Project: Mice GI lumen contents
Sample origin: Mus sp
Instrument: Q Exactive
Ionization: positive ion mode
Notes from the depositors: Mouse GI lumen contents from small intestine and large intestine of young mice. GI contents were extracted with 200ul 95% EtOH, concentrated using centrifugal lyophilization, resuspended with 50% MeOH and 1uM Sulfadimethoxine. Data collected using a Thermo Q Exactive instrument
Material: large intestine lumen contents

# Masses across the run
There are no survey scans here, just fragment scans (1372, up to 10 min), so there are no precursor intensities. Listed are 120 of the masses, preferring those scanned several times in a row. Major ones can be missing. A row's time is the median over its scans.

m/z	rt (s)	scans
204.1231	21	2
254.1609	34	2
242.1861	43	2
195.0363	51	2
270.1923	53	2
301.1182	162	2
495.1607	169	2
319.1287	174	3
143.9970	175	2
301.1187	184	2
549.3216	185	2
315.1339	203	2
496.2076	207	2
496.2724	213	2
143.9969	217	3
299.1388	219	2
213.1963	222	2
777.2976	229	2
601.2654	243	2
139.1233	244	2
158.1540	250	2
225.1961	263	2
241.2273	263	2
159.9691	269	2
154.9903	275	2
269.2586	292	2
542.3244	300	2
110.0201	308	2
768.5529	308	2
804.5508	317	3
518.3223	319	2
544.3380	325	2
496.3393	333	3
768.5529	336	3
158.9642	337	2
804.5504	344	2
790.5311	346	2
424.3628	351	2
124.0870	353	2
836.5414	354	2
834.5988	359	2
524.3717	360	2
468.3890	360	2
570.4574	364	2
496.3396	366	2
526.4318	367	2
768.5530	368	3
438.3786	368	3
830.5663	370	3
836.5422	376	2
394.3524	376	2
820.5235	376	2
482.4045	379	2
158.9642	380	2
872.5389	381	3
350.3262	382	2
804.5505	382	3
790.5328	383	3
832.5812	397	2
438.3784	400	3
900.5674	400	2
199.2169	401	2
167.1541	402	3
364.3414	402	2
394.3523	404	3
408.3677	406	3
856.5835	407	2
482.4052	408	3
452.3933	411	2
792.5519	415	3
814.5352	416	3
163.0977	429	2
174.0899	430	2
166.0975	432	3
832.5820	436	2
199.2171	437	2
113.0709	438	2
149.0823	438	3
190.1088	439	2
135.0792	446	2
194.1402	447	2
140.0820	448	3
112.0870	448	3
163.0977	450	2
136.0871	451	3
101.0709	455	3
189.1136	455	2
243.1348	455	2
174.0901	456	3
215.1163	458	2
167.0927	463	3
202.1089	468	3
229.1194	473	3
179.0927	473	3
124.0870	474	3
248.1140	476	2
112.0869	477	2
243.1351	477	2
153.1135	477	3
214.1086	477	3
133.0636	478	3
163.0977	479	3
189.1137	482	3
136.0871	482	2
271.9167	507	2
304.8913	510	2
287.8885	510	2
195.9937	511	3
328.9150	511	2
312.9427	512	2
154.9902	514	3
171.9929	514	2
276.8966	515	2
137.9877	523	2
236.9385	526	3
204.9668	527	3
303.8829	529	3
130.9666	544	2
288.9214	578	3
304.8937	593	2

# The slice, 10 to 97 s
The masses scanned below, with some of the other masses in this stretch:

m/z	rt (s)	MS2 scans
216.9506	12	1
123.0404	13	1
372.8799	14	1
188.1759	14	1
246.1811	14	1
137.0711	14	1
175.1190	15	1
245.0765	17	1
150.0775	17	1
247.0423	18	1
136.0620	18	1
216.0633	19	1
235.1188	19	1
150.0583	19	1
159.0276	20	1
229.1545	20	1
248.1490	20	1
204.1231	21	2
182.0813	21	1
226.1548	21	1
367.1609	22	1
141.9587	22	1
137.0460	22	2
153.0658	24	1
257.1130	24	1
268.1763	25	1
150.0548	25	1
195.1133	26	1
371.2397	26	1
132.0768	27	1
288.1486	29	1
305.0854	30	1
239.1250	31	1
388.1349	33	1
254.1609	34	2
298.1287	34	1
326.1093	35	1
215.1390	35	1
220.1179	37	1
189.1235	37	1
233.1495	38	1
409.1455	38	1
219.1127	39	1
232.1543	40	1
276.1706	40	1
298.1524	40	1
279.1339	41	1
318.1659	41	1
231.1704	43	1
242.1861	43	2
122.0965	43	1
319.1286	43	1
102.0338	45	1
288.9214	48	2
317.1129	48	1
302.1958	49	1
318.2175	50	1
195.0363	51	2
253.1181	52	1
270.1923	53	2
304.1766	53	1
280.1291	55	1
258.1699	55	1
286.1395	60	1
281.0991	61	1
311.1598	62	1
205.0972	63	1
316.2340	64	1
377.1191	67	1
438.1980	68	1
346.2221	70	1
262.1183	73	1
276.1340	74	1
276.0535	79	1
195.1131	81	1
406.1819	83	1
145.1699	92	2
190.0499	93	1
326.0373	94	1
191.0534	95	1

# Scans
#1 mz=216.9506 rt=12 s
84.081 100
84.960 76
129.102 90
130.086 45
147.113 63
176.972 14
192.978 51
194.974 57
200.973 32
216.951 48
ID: Unassigned.

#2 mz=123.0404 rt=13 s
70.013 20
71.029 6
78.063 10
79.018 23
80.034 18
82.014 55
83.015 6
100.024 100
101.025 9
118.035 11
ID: Precursor loses HNCO to 80.034.

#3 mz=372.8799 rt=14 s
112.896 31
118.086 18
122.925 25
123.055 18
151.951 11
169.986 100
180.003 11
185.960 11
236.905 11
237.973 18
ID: Reads as inorganic or metal-containing ion.

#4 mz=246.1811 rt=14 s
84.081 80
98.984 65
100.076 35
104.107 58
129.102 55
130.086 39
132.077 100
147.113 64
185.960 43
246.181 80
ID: C11H24N3O3+; most likely C11H23N3O3 as [M+H]+. No structure assigned.
Ranked candidates for C11H23N3O3 [M+H]+: Valyllysine, CC(C)C(N)C(=O)NC(CCCCN)C(=O)O, p=0.25 | Lysylvaline, CC(C)C(NC(=O)C(N)CCCCN)C(=O)O, p=0.09 | something else, p=0.66
Peaks: m/z 84.081 C5H10N+ | m/z 100.076 C5H10NO+ | m/z 104.107 C5H14NO+ | m/z 129.102 C6H13N2O+ | m/z 130.086 C6H12NO2+ | m/z 132.077 C4H10N3O2+ | m/z 147.113 C6H15N2O2+ | m/z 246.181 C11H24N3O3+ precursor

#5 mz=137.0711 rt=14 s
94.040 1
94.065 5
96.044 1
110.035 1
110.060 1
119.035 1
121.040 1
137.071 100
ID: Likely 1-Methylnicotinamide, C[n+]1cccc(C(N)=O)c1 (C7H9N2O, [M]+).
Ranked candidates for C7H9N2O [M]+: 1-Methylnicotinamide, C[n+]1cccc(C(N)=O)c1, p=0.82 | something else, p=0.18
Peaks: m/z 94.065 C6H8N+ | m/z 96.044 C5H6NO+ | m/z 110.060 C6H8NO+ | m/z 121.040 C6H5N2O+ | m/z 137.071 C7H9N2O+ precursor

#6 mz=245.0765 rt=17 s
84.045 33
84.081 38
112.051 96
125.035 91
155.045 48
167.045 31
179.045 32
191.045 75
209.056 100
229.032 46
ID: Composition C9H13N2O6+; not identified further.
Peaks: m/z 84.045 C4H6NO+ | m/z 84.081 C5H10N+ | m/z 125.035 C5H5N2O2+ | m/z 155.045 C6H7N2O3+ | m/z 167.045 C7H7N2O3+ | m/z 179.045 C8H7N2O3+ | m/z 191.045 C9H7N2O3+ | m/z 209.056 C9H9N2O4+

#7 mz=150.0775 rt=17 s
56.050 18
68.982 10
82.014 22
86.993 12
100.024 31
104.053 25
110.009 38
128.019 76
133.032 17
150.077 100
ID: Ion formula probably C6H8N5+. May be an in-source fragment. Some main peaks are unassigned, so the spectrum may be mixed.

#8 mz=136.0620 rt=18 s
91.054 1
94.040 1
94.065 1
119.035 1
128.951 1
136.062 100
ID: Composition C5H6N5+; not identified further.

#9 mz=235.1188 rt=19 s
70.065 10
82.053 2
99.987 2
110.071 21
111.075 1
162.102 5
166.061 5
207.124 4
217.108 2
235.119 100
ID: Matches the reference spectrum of Cyclo(his-pro). Formula C11H14N4O2, ion [M+H]+, structure N12CCCC1C(=O)NC(Cc1cnc[nH]1)C2=O.
Peaks: m/z 70.065 C4H8N+ | m/z 110.071 C5H8N3+ | m/z 162.102 C9H12N3+ | m/z 166.061 C7H8N3O2+ | m/z 207.124 C10H15N4O+ | m/z 217.108 C11H13N4O+ | m/z 235.119 C11H15N4O2+ precursor

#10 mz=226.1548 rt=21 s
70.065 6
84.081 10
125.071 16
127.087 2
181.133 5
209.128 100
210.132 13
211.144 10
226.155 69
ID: C11H20N3O2+; most likely C11H19N3O2 as [M+H]+. No structure assigned.
Ranked candidates for C11H19N3O2 [M+H]+: NCCCCC1NC(=O)C2CCCN2C1=O, p=0.40 | something else, p=0.60
Peaks: m/z 70.065 C4H8N+ | m/z 84.081 C5H10N+ | m/z 125.071 C6H9N2O+ | m/z 181.133 C10H17N2O+ | m/z 209.128 C11H17N2O2+ | m/z 226.155 C11H20N3O2+ precursor

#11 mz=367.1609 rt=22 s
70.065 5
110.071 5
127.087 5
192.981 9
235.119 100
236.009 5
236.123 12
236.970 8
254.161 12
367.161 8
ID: Ion formula probably C16H23N4O6+.
Peaks: m/z 70.065 C4H8N+ | m/z 110.071 C5H8N3+ | m/z 127.087 C6H11N2O+ | m/z 235.119 C11H15N4O2+ | m/z 367.161 C16H23N4O6+ precursor

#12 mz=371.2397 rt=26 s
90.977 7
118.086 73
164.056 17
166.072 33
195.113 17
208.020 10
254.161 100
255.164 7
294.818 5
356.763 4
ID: Tentative formulas, best first: C16H31N6O4+, score 0.51. The first would be C16H30N6O4 as [M+H]+. Under C16H31N6O4+: assigned product ions: 254.161 C11H20N5O2+, 195.113 C10H15N2O2+, 166.072 C6H8N5O+, 164.056 C6H6N5O+, 118.086 C5H12NO2+.

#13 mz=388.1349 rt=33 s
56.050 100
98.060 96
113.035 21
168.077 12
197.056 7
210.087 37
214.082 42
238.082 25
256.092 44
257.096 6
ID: Tentative formulas, best first: C15H22N3O9+, score 0.72. The first would be C15H21N3O9 as [M+H]+. Under C15H22N3O9+: peaks explained: 256.092 C10H14N3O5+, 238.082 C10H12N3O4+, 214.082 C8H12N3O4+, 210.087 C9H12N3O3+, 197.056 C8H9N2O4+, 168.077 C7H10N3O2+, 113.035 C4H5N2O2+, 98.060 C5H8NO+, 56.050 C3H6N+. Precursor loses C5H8O4 to 256.092.

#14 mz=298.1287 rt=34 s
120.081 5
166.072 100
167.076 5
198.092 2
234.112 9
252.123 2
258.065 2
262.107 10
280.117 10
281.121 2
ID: Composition C14H20NO6+; not identified further. A better scan would help confirm this.

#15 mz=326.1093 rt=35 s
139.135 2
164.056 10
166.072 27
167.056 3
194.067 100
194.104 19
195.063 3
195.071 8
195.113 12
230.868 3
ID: C12H16N5O6+; most likely C12H15N5O6 as [M+H]+. No structure assigned.
Peaks: m/z 164.056 C6H6N5O+ | m/z 166.072 C6H8N5O+ | m/z 194.067 C7H8N5O2+ | m/z 194.104 C8H12N5O+ | m/z 195.113 C10H15N2O2+

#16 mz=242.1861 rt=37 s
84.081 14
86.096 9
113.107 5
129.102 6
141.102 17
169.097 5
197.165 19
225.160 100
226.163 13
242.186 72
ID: C12H24N3O2+; most likely C12H23N3O2 as [M+H]+. No structure assigned.
Ranked candidates for C12H23N3O2 [M+H]+: 3-(4-aminobutyl)-6-(2-methylpropyl)piperazine-2,5-dione, CC(C)CC1NC(=O)C(CCCCN)NC1=O, p=0.40 | 3-(4-aminobutyl)-6-[(2S)-butan-2-yl]piperazine-2,5-dione, CCC(C)C1NC(=O)C(CCCCN)NC1=O (in silico), p=0.10 | something else, p=0.50
Peaks: m/z 84.081 C5H10N+ | m/z 86.096 C5H12N+ | m/z 113.107 C6H13N2+ | m/z 129.102 C6H13N2O+ | m/z 141.102 C7H13N2O+ | m/z 169.097 C8H13N2O2+ | m/z 197.165 C11H21N2O+ | m/z 225.160 C12H21N2O2+ | m/z 242.186 C12H24N3O2+ precursor

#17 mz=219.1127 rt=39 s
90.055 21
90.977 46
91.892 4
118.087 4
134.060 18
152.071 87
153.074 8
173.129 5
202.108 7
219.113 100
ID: Composition C12H15N2O2+; not identified further.
Peaks: m/z 90.055 C3H8NO2+ | m/z 134.060 C8H8NO+ | m/z 152.071 C8H10NO2+ | m/z 219.113 C12H15N2O2+ precursor

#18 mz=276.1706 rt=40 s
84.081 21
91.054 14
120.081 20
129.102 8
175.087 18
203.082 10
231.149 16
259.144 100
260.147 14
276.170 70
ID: Composition C15H22N3O2+; not identified further.
Ranked candidates for C15H21N3O2 [M+H]+: 3-(4-aminobutyl)-6-benzylpiperazine-2,5-dione, NCCCCC1NC(=O)C(Cc2ccccc2)NC1=O, p=0.39 | something else, p=0.61
Peaks: m/z 84.081 C5H10N+ | m/z 91.054 C7H7+ | m/z 120.081 C8H10N+ | m/z 129.102 C6H13N2O+ | m/z 175.087 C10H11N2O+ | m/z 203.082 C11H11N2O2+ | m/z 231.149 C14H19N2O+ | m/z 259.144 C15H19N2O2+ | m/z 276.170 C15H22N3O2+ precursor

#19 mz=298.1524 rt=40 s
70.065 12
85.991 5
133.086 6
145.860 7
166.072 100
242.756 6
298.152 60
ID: Composition C15H21N3NaO2+; not identified further. Class: Carboxylic acids and derivatives. This ion alone may not settle the call.
Peaks: m/z 70.065 C4H8N+ | m/z 298.152 C15H21N3NaO2+ precursor

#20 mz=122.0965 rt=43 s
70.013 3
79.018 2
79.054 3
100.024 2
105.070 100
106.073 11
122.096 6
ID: Composition C8H12N+; not identified further. Class: Benzene and substituted derivatives.
Peaks: m/z 105.070 C8H9+ | m/z 122.096 C8H12N+ precursor

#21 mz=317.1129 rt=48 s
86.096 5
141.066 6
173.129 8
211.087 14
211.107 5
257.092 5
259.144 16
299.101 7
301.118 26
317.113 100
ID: Precursor loses C2H4O2 to 257.092. Low-mass fragments fit 173.129 C8H17N2O2+, 141.066 C6H9N2O2+, 86.096 C5H12N+. Possible markers: 86.096 (leucine or isoleucine immonium).

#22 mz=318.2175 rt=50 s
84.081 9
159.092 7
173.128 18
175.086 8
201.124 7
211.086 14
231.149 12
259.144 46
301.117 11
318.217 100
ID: Tentative formulas, best first: C18H28N3O2+, score 0.50. Precursor loses C3H9N to 259.144. Low-mass fragments fit 173.128 C8H17N2O2+, 159.092 C10H11N2+, 84.081 C5H10N+. Possible markers: 159.092 (tryptophan immonium), 84.081 (lysine or pipecolate immonium).

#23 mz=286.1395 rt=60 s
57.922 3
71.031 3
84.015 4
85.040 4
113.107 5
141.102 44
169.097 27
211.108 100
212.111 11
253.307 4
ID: C12H20N3O5+; most likely C12H19N3O5 as [M+H]+. No structure assigned.
Ranked candidates for C12H19N3O5 [M+H]+: CC(C)CC1NC(=O)C(CC(=O)NCC(=O)O)NC1=O (in silico), p=0.20 | something else, p=0.80
Peaks: m/z 113.107 C6H13N2+ | m/z 141.102 C7H13N2O+ | m/z 169.097 C8H13N2O2+ | m/z 211.108 C10H15N2O3+

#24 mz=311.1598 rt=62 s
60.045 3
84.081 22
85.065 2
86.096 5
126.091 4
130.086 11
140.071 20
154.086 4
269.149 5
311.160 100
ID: C15H23N2O5+; most likely C15H22N2O5 as [M+H]+. No structure assigned.
Ranked candidates for C15H22N2O5 [M+H]+: COc1cn(CCCCC(NC(C)=O)C(=O)O)c(C)cc1=O (in silico), p=0.07 | CCc1c(O)c(=O)ccn1CCCCC(NC(C)=O)C(=O)O (in silico), p=0.03 | something else, p=0.90
Peaks: m/z 60.045 C2H6NO+ | m/z 84.081 C5H10N+ | m/z 85.065 C5H9O+ | m/z 86.096 C5H12N+ | m/z 126.091 C7H12NO+ | m/z 130.086 C6H12NO2+ | m/z 140.071 C7H10NO2+ | m/z 154.086 C8H12NO2+ | m/z 269.149 C13H21N2O4+ | m/z 311.160 C15H23N2O5+ precursor

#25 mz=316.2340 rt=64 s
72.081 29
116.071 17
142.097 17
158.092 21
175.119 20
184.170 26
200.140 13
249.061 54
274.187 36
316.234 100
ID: Precursor loses C3H6 to 274.187. Low-mass fragments fit 158.092 C6H12N3O2+, 142.097 C6H12N3O+, 116.071 C5H10NO2+, 72.081 C4H10N+.

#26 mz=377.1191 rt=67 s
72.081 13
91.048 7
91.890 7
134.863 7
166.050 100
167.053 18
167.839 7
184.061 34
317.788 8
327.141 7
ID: Ion formula probably C14H21N2O10+.
Peaks: m/z 72.081 C4H10N+ | m/z 166.050 C8H8NO3+ | m/z 184.061 C8H10NO4+

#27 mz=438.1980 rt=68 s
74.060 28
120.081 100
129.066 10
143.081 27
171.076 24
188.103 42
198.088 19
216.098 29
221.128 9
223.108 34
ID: C19H28N5O7+; most likely C19H27N5O7 as [M+H]+. No structure assigned.
Ranked candidates for C19H27N5O7 [M+H]+: CC(O)C(NC(=O)C(N)CC(N)=O)C(=O)NC(Cc1ccccc1)C(=O)NCC(=O)O (in silico), p=0.18 | something else, p=0.82
Peaks: m/z 74.060 C3H8NO+ | m/z 120.081 C8H10N+ | m/z 129.066 C5H9N2O2+ | m/z 143.081 C6H11N2O2+ | m/z 171.076 C7H11N2O3+ | m/z 188.103 C7H14N3O3+ | m/z 198.088 C8H12N3O3+ | m/z 216.098 C8H14N3O4+ | m/z 221.128 C12H17N2O2+ | m/z 223.108 C11H15N2O3+

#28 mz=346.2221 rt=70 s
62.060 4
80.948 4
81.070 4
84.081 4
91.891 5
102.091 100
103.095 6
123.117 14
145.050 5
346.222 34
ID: C17H32NO6+; most likely C17H31NO6 as [M+H]+. No structure assigned.
Ranked candidates for C17H31NO6 [M+H]+: CC1(C)CC(OC(=O)CCC(=O)OCCO)CC(C)(C)N1CCO (in silico), p=0.16 | CC1(C)CC(OCCOC(=O)CCC(=O)O)CC(C)(C)N1CCO (in silico), p=0.05 | something else, p=0.79
Peaks: m/z 62.060 C2H8NO+ | m/z 102.091 C5H12NO+ | m/z 123.117 C9H15+ | m/z 145.050 C6H9O4+ | m/z 346.222 C17H32NO6+ precursor

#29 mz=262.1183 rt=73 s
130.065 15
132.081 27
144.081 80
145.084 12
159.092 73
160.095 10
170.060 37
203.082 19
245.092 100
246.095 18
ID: Level 2: Trp-gly | C13H15N3O3 | [M+H]+ | [nH]1cc(CC(N)C(=O)NCC(=O)O)c2ccccc12.
Peaks: m/z 130.065 C9H8N+ indolylmethyl (quinolinium) | m/z 132.081 C9H10N+ (*Cc1c[nH]c2ccccc12) | m/z 144.081 C10H10N+ | m/z 159.092 C10H11N2+ tryptophan immonium | m/z 170.060 C11H8NO+ | m/z 203.082 C11H11N2O2+ | m/z 245.092 C13H13N2O3+

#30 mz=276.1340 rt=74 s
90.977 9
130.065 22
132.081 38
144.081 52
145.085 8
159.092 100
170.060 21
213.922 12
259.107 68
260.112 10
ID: Likely tryptophylalanine, CC(NC(=O)C(N)Cc1c[nH]c2ccccc12)C(=O)O or a close isomer (C14H17N3O3, [M+H]+).
Peaks: m/z 130.065 C9H8N+ | m/z 132.081 C9H10N+ | m/z 144.081 C10H10N+ | m/z 159.092 C10H11N2+ | m/z 170.060 C11H8NO+ | m/z 259.107 C14H15N2O3+

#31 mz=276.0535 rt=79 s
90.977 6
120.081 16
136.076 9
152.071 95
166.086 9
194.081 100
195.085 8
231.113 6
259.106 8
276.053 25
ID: Ion formula probably C10H14NO6S+.
Peaks: m/z 120.081 C8H10N+ | m/z 136.076 C8H10NO+ | m/z 152.071 C8H10NO2+ | m/z 166.086 C9H12NO2+ | m/z 194.081 C10H12NO3+ | m/z 276.053 C10H14NO6S+ precursor

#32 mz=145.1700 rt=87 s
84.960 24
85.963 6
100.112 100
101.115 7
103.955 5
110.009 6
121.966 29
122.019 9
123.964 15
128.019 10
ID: C8H21N2+; most likely C8H20N2 as [M+H]+. No structure assigned.
Ranked candidates for C8H20N2 [M+H]+: N,N'-diethylbutane-1,4-diamine, CCNCCCCNCC, p=0.27 | something else, p=0.73
Peaks: m/z 100.112 C6H14N+

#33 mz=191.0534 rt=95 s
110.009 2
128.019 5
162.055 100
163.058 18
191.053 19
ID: Tentatively Kynurenic acid, O=C(O)c1cc(=O)c2ccccc2[nH]1 (C10H7NO3, [M+H]+). What was isolated is the M+1 isotope of that ion.

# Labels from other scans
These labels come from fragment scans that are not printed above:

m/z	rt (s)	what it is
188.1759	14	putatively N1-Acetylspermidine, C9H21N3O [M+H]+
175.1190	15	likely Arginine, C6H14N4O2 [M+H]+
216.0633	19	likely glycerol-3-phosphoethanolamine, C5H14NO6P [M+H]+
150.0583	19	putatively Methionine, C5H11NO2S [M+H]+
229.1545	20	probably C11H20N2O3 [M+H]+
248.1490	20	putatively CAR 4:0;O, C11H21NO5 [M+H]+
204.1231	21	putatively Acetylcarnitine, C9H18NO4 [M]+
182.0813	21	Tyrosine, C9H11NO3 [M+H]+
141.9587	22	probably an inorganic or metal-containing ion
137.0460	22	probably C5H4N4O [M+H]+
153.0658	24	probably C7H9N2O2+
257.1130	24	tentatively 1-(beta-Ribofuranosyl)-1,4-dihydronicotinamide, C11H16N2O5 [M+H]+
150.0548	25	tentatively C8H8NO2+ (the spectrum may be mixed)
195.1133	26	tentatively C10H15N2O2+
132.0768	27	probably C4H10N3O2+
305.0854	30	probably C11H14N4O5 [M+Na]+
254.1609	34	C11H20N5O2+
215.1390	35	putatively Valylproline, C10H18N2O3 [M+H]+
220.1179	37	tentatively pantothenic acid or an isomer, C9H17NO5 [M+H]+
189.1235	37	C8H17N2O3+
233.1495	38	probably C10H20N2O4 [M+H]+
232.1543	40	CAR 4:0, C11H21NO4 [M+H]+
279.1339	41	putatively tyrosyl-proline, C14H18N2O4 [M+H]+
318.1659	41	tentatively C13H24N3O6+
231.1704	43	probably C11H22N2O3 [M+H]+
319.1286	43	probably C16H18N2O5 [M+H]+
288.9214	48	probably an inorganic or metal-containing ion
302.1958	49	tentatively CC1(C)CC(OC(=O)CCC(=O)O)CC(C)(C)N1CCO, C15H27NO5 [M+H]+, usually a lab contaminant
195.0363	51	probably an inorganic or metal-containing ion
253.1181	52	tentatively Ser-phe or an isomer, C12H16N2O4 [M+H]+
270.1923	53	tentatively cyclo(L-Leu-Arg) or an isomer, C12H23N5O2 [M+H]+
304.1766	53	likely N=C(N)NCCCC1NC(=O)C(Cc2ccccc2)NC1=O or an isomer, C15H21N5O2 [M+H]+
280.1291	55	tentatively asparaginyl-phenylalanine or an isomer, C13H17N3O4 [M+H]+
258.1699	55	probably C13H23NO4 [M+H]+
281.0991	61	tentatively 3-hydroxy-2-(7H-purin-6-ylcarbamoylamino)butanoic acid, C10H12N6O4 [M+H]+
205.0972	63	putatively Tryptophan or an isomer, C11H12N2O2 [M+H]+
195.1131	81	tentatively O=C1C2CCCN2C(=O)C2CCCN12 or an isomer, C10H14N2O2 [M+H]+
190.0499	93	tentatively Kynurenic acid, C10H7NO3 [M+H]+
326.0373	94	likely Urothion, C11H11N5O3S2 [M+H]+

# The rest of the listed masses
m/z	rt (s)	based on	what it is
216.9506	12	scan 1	unassigned
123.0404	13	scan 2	unassigned
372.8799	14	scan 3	probably an inorganic or metal-containing ion
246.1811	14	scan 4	probably C11H23N3O3 [M+H]+
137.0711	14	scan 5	likely 1-Methylnicotinamide, C7H9N2O [M]+
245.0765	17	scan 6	C9H13N2O6+
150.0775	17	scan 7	tentatively C6H8N5+ (the spectrum may be mixed)
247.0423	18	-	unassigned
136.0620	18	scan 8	probably C5H6N5+
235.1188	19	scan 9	putatively Cyclo(his-pro), C11H14N4O2 [M+H]+
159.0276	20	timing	probably [M+Na]+ of the molecule that gives 137.0460 (C5H4N4O)
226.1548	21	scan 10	probably C11H19N3O2 [M+H]+
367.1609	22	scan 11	tentatively C16H23N4O6+
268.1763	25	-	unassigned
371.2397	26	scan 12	unassigned
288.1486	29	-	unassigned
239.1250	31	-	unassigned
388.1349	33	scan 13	unassigned
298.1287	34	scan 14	probably C14H20NO6+
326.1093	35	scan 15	probably C12H15N5O6 [M+H]+
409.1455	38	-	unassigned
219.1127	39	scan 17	C12H15N2O2+
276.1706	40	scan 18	C15H22N3O2+
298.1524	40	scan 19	probably C15H21N3NaO2+
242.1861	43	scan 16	probably C12H23N3O2 [M+H]+
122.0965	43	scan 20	C8H12N+
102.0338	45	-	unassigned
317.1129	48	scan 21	unassigned
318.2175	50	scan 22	unassigned
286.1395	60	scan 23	probably C12H19N3O5 [M+H]+
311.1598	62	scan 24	probably C15H22N2O5 [M+H]+
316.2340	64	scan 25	unassigned
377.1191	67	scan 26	tentatively C14H21N2O10+
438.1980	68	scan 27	probably C19H27N5O7 [M+H]+
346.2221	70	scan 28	probably C17H31NO6 [M+H]+
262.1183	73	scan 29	putatively Trp-gly, C13H15N3O3 [M+H]+
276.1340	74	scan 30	likely tryptophylalanine or an isomer, C14H17N3O3 [M+H]+
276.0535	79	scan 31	tentatively C10H14NO6S+
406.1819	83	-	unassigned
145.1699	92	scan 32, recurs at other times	probably C8H20N2 [M+H]+ (perhaps background, or a peak's tail)
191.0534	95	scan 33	perhaps an isotope peak of C10H8NO3+

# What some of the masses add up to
- At 22 s, 2 masses probably come from one molecule, C5H4N4O: 137.0460 [M+H]+ and 159.0276 [M+Na]+.